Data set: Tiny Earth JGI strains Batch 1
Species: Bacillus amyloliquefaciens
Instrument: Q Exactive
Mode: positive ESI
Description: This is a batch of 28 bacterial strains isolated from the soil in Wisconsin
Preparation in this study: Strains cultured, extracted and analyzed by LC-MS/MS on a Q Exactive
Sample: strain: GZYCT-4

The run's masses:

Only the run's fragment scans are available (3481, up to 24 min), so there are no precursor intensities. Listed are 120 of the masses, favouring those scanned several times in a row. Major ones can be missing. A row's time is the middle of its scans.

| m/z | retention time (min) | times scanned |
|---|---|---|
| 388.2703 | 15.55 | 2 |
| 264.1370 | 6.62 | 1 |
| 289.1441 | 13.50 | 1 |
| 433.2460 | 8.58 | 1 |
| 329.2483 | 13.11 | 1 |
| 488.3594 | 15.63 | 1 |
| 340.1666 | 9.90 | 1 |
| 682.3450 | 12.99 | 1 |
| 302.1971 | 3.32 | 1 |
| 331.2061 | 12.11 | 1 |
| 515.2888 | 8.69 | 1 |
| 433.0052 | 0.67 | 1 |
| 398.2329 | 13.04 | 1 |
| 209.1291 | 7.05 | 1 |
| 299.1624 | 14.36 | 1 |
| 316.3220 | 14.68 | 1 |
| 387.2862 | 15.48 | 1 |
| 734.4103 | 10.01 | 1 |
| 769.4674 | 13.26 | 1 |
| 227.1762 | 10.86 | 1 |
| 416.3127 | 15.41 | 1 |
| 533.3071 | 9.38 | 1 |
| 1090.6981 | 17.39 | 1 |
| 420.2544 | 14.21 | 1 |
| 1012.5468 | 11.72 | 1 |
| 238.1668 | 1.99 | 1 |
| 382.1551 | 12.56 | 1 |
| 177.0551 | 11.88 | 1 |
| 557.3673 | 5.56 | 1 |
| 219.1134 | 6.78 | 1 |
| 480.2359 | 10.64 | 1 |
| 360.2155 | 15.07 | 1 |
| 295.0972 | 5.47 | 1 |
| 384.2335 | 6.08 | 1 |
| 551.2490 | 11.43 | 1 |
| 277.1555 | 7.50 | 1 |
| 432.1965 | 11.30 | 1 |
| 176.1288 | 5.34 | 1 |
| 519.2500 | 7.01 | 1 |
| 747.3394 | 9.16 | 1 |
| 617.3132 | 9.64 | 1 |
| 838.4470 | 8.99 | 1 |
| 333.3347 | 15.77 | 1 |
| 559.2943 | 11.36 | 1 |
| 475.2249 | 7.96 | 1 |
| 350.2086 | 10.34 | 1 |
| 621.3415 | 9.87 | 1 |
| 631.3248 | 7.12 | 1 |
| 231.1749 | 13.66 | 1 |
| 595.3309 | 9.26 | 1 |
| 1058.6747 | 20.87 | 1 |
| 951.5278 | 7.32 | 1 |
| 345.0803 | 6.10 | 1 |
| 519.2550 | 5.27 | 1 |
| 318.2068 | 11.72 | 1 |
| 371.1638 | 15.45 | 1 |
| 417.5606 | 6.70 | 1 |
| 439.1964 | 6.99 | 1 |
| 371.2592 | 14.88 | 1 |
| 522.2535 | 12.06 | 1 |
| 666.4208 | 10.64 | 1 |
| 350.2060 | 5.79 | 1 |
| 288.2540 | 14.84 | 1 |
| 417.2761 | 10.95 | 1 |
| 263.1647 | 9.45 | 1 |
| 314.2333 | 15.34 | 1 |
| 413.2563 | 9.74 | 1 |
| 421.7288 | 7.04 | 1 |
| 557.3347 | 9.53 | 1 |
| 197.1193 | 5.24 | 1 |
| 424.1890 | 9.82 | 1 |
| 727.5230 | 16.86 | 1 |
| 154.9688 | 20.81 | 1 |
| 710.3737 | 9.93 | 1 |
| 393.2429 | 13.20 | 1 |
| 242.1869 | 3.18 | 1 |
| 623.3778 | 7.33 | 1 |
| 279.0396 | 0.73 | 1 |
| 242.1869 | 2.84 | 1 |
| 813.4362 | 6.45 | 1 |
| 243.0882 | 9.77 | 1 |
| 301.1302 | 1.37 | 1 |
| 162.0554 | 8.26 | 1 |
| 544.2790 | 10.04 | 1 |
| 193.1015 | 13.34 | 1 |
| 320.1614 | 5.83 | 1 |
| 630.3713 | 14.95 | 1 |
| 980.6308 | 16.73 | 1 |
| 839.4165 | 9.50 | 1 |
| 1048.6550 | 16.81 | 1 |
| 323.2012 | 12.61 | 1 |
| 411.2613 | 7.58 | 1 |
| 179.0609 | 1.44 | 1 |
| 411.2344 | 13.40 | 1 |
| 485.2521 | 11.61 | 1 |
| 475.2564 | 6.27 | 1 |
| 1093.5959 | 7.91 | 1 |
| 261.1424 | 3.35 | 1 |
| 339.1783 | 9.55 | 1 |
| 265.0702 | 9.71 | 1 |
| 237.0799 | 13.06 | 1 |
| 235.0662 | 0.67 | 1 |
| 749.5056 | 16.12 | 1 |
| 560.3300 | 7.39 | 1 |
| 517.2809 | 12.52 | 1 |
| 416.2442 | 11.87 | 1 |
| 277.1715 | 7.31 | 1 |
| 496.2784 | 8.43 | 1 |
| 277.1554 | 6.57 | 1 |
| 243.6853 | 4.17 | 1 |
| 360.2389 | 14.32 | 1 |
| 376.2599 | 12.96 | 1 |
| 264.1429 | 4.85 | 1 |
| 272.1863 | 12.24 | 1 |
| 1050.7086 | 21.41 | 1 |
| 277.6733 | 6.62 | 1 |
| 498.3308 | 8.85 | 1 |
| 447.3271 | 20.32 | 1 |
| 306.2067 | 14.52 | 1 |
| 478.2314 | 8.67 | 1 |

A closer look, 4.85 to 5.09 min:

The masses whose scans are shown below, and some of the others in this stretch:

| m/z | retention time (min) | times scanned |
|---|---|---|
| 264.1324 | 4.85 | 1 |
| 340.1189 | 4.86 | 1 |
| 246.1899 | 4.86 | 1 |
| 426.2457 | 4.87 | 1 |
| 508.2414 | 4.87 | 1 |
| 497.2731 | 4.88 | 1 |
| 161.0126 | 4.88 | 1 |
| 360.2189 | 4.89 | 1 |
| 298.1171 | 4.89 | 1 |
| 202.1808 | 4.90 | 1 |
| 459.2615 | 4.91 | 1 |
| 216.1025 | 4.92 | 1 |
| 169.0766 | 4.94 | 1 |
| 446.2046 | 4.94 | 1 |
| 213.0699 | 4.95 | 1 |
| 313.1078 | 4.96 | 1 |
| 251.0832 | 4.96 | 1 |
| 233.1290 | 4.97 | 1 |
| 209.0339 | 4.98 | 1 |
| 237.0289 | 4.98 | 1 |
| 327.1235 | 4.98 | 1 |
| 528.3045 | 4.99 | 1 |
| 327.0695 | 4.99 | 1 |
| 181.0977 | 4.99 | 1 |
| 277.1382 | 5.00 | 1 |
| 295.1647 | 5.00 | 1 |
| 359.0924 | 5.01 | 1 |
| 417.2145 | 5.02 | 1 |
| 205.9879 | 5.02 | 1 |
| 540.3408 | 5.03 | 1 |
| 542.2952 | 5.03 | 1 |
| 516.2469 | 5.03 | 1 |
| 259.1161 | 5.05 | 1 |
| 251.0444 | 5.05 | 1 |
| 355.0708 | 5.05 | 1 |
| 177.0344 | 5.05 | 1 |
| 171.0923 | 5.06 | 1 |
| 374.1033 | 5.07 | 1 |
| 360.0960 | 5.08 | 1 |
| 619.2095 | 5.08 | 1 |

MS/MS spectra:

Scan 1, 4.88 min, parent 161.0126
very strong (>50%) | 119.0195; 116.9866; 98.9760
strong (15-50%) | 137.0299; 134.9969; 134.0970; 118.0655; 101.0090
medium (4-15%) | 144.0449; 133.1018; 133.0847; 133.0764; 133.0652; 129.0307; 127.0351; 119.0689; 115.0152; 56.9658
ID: Probably not a sample metabolite as such: magnesium adduct ion, MgC4H9O3S+.

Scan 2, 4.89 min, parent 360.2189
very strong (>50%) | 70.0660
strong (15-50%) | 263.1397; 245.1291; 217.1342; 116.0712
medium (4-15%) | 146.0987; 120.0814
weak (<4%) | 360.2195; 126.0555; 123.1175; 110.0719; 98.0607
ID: Low-mass fragments fit 120.0814 C8H10N+, 116.0712 C5H10NO2+.

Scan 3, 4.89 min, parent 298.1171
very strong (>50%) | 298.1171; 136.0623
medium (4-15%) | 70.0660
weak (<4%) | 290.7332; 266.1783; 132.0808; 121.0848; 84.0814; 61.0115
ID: Ion formula C14H17N3NaO3+; adduct and structure open. This ion alone may not settle the call.

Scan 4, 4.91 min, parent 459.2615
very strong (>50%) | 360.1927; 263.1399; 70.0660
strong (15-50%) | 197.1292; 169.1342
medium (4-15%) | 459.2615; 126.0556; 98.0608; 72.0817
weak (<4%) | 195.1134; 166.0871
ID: Likely formula C24H34N4O5 ([M+H]+, ion C24H35N4O5+). Likely class: Polypeptides.
Fragment ions: 70.0660 C4H8N+ | 72.0817 C4H10N+ | 98.0608 C5H8NO+ | 126.0556 C6H8NO2+ | 169.1342 C9H17N2O+ | 197.1292 C10H17N2O2+ | 263.1399 C14H19N2O3+ | 360.1927 C19H26N3O4+ loss of C5H9NO | 459.2615 precursor
Possible structures for C24H34N4O5 [M+H]+ (probability): CC(C)C(N)C(=O)N1CCCC1C(=O)N1CCCC1C(=O)NC(Cc1ccccc1)C(=O)O (in silico), p=22% | not listed, p=78%

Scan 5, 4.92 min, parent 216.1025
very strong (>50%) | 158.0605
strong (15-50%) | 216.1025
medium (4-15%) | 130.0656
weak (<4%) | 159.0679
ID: Likely formula C13H13NO2 ([M+H]+, ion C13H14NO2+).
Fragment ions: 130.0656 C9H8N+ loss of C4H6O2 | 158.0605 C10H8NO+ loss of C3H6O | 216.1025 precursor

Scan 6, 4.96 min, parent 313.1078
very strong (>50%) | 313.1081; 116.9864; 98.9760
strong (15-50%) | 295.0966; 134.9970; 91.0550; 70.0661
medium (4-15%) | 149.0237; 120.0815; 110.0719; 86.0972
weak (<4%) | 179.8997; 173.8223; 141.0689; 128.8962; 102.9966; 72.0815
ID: Mass differences fit H2O to 295.0966. Low-mass fragments fit 120.0815 C8H10N+, 91.0550 C7H7+, 86.0972 C5H12N+.

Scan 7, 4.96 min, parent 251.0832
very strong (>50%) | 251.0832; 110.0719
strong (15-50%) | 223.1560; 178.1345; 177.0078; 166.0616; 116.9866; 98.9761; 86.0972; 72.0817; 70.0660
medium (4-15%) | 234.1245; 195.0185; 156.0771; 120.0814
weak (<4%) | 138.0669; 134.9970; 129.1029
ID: Low-mass fragments fit 129.1029 C6H13N2O+, 110.0719 C5H8N3+, 86.0972 C5H12N+.

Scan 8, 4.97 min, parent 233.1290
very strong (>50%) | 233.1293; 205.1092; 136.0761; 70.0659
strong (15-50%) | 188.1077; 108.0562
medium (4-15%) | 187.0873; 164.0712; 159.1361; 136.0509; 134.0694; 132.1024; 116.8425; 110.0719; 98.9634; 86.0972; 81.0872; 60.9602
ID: Tentative composition C13H17N2O2+.
Fragment ions: 70.0659 C4H8N+ | 86.0972 C5H12N+ | 136.0761 C8H10NO+ loss of C5H7NO | 164.0712 C9H10NO2+ loss of C4H7N | 187.0873 C11H11N2O+ loss of C2H6O | 188.1077 C12H14NO+ loss of CH3NO | 233.1293 precursor

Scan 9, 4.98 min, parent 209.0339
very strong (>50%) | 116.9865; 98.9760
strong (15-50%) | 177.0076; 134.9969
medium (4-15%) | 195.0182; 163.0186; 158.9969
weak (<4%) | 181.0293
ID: Probably not a sample metabolite as such: calcium adduct ion, CaC5H13O6+.

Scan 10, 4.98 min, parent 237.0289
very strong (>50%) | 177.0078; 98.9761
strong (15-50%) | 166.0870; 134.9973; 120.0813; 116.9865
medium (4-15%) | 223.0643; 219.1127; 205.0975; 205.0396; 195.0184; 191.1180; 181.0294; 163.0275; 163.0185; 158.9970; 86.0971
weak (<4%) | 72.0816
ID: Probably not a sample metabolite as such: calcium adduct ion, CaC7H12NO4Na+. This scan alone may not settle the call.

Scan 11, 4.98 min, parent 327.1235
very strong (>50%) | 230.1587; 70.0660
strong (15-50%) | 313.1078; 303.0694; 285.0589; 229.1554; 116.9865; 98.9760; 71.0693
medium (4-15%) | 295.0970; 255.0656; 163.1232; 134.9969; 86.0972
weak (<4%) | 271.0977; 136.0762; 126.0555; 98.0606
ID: Low-mass fragments fit 163.1232 C10H15N2+, 86.0972 C5H12N+.

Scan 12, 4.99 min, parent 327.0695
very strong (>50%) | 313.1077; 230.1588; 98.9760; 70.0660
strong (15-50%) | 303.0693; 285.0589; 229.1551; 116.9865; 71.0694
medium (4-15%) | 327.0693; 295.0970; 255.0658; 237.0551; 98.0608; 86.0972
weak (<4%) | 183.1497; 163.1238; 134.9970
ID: Mass differences fit C2H2O to 285.0589. Low-mass fragments fit 98.0608 C5H8NO+, 86.0972 C5H12N+.

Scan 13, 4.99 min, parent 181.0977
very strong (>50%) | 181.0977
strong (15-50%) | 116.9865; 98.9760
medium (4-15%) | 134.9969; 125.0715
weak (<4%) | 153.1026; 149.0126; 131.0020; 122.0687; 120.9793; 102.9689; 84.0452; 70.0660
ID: Ion formula C9H13N2O2+; adduct and structure open. Possibly formed in the source.

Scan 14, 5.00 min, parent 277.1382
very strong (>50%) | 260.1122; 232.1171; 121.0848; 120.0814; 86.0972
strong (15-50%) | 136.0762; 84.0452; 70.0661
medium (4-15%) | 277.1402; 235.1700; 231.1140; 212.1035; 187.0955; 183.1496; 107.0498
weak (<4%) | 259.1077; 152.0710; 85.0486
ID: Tentative composition C14H18N3O3+. Likely class: Carboxylic acids and derivatives. The selected precursor is its M+1 isotope peak.

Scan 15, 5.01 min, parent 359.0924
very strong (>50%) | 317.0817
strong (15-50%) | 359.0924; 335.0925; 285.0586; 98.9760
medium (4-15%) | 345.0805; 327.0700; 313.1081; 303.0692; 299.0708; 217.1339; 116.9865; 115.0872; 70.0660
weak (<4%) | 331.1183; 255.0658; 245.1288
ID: Mass differences fit C2H2O to 317.0817, C2H4O2 to 299.0708. Low-mass fragments fit 115.0872 C5H11N2O+.

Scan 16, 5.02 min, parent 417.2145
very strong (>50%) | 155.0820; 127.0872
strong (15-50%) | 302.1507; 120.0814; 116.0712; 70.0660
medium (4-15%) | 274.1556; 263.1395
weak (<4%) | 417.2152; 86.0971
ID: Likely formula C21H28N4O5 ([M+H]+, ion C21H29N4O5+). Likely class: Polypeptides.
Fragment ions: 70.0660 C4H8N+ | 116.0712 C5H10NO2+ | 120.0814 C8H10N+ | 127.0872 C6H11N2O+ | 155.0820 C7H11N2O2+ | 263.1395 C14H19N2O3+ | 274.1556 C15H20N3O2+ | 302.1507 C16H20N3O3+ | 417.2152 precursor
Possible structures for C21H28N4O5 [M+H]+ (probability): NCC(=O)N1CCCC1C(=O)NC(Cc1ccccc1)C(=O)N1CCCC1C(=O)O (in silico), p=21% | not listed, p=79%

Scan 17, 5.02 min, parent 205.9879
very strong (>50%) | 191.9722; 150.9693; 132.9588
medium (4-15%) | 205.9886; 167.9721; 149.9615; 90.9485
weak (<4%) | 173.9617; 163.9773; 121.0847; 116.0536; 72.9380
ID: Likely inorganic or metal-containing ion.

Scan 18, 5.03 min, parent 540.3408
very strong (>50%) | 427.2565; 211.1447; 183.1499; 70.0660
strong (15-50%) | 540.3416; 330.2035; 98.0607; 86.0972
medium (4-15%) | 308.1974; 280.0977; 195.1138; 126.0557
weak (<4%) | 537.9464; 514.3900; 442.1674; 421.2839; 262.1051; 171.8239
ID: Tentatively CCC(C)C(N)C(=O)N1CCCC1C(=O)N1CCCC1C(=O)NC(CC(C)C)C(=O)NC(C(=O)O)C(C)O or a related isomer (C26H45N5O7, [M+H]+). Likely class: Polypeptides.
Fragment ions: 70.0660 C4H8N+ | 86.0972 C5H12N+ | 98.0607 C5H8NO+ | 126.0557 C6H8NO2+ | 183.1499 C10H19N2O+ | 195.1138 C10H15N2O2+ | 211.1447 C11H19N2O2+ | 280.0977 C17H14NO3+ | 308.1974 C16H26N3O3+ | 330.2035 C15H28N3O5+ | 427.2565 C20H35N4O6+ | 540.3416 precursor
Possible structures for C26H45N5O7 [M+H]+ (probability): CCC(C)C(N)C(=O)N1CCCC1C(=O)N1CCCC1C(=O)NC(CC(C)C)C(=O)NC(C(=O)O)C(C)O, p=28% | CCC(C)C(N)C(=O)N1CCCC1C(=O)N1CCCC1C(=O)NC(C(=O)NC(C(=O)O)C(C)O)C(C)CC (in silico), p=3% | CC(C)CC(N)C(=O)N1CCCC1C(=O)N1CCCC1C(=O)NC(CC(C)C)C(=O)NC(C(=O)O)C(C)O (in silico), p=3% | not listed, p=66%

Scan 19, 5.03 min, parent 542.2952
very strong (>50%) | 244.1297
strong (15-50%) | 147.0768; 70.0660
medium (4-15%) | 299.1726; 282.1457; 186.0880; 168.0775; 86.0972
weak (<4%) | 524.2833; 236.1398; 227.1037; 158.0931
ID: Likely formula C23H39N7O8 ([M+H]+, ion C23H40N7O8+). Likely class: Polypeptides.
Fragment ions: 70.0660 C4H8N+ | 86.0972 C5H12N+ | 147.0768 C5H11N2O3+ | 168.0775 C7H10N3O2+ | 186.0880 C7H12N3O3+ | 244.1297 C10H18N3O4+ | 282.1457 C13H20N3O4+ | 299.1726 C13H23N4O4+
Possible structures for C23H39N7O8 [M+H]+ (probability): CC(C)CC(NC(=O)CNC(=O)C(N)CCC(N)=O)C(=O)N1CCCC1C(=O)NC(CCC(N)=O)C(=O)O (in silico), p=10% | CCC(C)C(NC(=O)CNC(=O)C(N)CCC(N)=O)C(=O)N1CCCC1C(=O)NC(CCC(N)=O)C(=O)O (in silico), p=3% | not listed, p=87%

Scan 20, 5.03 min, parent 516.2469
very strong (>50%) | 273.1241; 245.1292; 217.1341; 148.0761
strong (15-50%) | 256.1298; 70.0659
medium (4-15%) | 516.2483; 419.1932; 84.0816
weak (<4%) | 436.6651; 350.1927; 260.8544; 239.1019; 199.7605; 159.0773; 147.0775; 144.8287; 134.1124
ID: Tentative composition C25H34N5O7+.
Fragment ions: 70.0659 C4H8N+ | 84.0816 C5H10N+ | 148.0761 C9H10NO+ | 217.1341 C13H17N2O+ | 245.1292 C14H17N2O2+ | 256.1298 C11H18N3O4+ | 273.1241 C15H17N2O3+ | 419.1932 C20H27N4O6+ loss of C5H7NO | 516.2483 precursor

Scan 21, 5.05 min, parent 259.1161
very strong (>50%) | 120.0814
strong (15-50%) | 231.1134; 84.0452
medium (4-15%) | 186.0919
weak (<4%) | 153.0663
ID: Low-mass fragments fit 120.0814 C8H10N+, 84.0452 C4H6NO+.

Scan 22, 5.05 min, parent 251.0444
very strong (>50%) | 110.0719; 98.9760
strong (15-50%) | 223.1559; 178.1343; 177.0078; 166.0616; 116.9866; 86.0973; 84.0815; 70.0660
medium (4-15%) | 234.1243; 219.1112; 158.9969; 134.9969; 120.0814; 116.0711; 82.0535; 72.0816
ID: Low-mass fragments fit 116.0711 C5H10NO2+, 110.0719 C5H8N3+, 84.0815 C5H10N+.

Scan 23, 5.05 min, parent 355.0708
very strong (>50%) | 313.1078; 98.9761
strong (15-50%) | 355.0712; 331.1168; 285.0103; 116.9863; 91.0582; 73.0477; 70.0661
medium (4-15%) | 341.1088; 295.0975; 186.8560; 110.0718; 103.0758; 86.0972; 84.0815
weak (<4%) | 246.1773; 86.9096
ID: Low-mass fragments fit 110.0718 C5H8N3+, 103.0758 C5H11O2+, 86.0972 C5H12N+.

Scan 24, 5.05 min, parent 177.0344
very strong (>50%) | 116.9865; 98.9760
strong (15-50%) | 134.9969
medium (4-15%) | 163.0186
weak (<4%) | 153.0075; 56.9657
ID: Probably not a sample metabolite as such: calcium adduct ion, CaC7H9N2O+.

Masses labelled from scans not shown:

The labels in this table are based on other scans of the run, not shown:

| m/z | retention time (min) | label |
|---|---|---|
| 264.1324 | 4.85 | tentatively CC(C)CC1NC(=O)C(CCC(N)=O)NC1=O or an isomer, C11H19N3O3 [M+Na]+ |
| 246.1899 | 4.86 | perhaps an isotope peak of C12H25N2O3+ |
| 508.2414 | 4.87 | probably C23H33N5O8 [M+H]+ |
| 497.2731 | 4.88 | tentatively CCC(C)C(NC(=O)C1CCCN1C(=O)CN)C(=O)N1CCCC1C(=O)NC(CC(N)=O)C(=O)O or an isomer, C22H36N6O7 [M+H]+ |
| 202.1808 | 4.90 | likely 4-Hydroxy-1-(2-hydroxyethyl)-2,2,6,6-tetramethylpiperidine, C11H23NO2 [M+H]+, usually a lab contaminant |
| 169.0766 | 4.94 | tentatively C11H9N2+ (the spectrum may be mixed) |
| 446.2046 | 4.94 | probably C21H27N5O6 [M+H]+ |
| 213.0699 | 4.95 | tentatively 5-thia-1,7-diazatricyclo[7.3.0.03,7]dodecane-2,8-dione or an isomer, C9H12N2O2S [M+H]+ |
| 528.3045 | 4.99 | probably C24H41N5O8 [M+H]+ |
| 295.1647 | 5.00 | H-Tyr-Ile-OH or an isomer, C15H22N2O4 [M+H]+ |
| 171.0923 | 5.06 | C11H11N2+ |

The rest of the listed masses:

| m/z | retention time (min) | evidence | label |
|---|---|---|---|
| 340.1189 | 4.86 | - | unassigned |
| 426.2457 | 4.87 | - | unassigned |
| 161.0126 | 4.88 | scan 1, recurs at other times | probably a magnesium adduct ion (perhaps background, or a peak's tail) |
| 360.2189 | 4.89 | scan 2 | unassigned |
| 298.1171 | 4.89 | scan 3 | probably C14H17N3NaO3+ |
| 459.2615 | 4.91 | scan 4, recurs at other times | probably C24H34N4O5 [M+H]+ (perhaps background, or a peak's tail) |
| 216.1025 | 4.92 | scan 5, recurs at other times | probably C13H13NO2 [M+H]+ (perhaps background, or a peak's tail) |
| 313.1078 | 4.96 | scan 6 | unassigned |
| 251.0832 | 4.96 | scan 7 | unassigned |
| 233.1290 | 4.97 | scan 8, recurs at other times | tentatively C13H17N2O2+ (perhaps background, or a peak's tail) |
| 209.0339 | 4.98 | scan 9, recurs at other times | probably a calcium adduct ion (perhaps background, or a peak's tail) |
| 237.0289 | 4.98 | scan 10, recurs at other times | probably a calcium adduct ion (perhaps background, or a peak's tail) |
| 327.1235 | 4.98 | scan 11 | unassigned |
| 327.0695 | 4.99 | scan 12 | unassigned |
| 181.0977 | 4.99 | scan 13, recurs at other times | probably C9H13N2O2+ (perhaps background, or a peak's tail) |
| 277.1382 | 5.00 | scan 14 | perhaps an isotope peak of C14H18N3O3+ |
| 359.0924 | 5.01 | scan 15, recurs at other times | unassigned (perhaps background, or a peak's tail) |
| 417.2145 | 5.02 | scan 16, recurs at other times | probably C21H28N4O5 [M+H]+ (perhaps background, or a peak's tail) |
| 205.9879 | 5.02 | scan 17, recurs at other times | probably an inorganic or metal-containing ion (perhaps background, or a peak's tail) |
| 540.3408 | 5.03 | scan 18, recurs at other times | tentatively CCC(C)C(N)C(=O)N1CCCC1C(=O)N1CCCC1C(=O)NC(CC(C)C)C(=O)NC(C(=O)O)C(C)O or an isomer, C26H45N5O7 [M+H]+ (perhaps background, or a peak's tail) |
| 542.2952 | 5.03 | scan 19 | probably C23H39N7O8 [M+H]+ |
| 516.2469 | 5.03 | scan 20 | tentatively C25H34N5O7+ |
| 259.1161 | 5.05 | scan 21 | unassigned |
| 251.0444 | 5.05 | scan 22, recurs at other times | unassigned (perhaps background, or a peak's tail) |
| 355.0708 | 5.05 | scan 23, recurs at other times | unassigned (perhaps background, or a peak's tail) |
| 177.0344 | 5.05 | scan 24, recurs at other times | probably a calcium adduct ion (perhaps background, or a peak's tail) |
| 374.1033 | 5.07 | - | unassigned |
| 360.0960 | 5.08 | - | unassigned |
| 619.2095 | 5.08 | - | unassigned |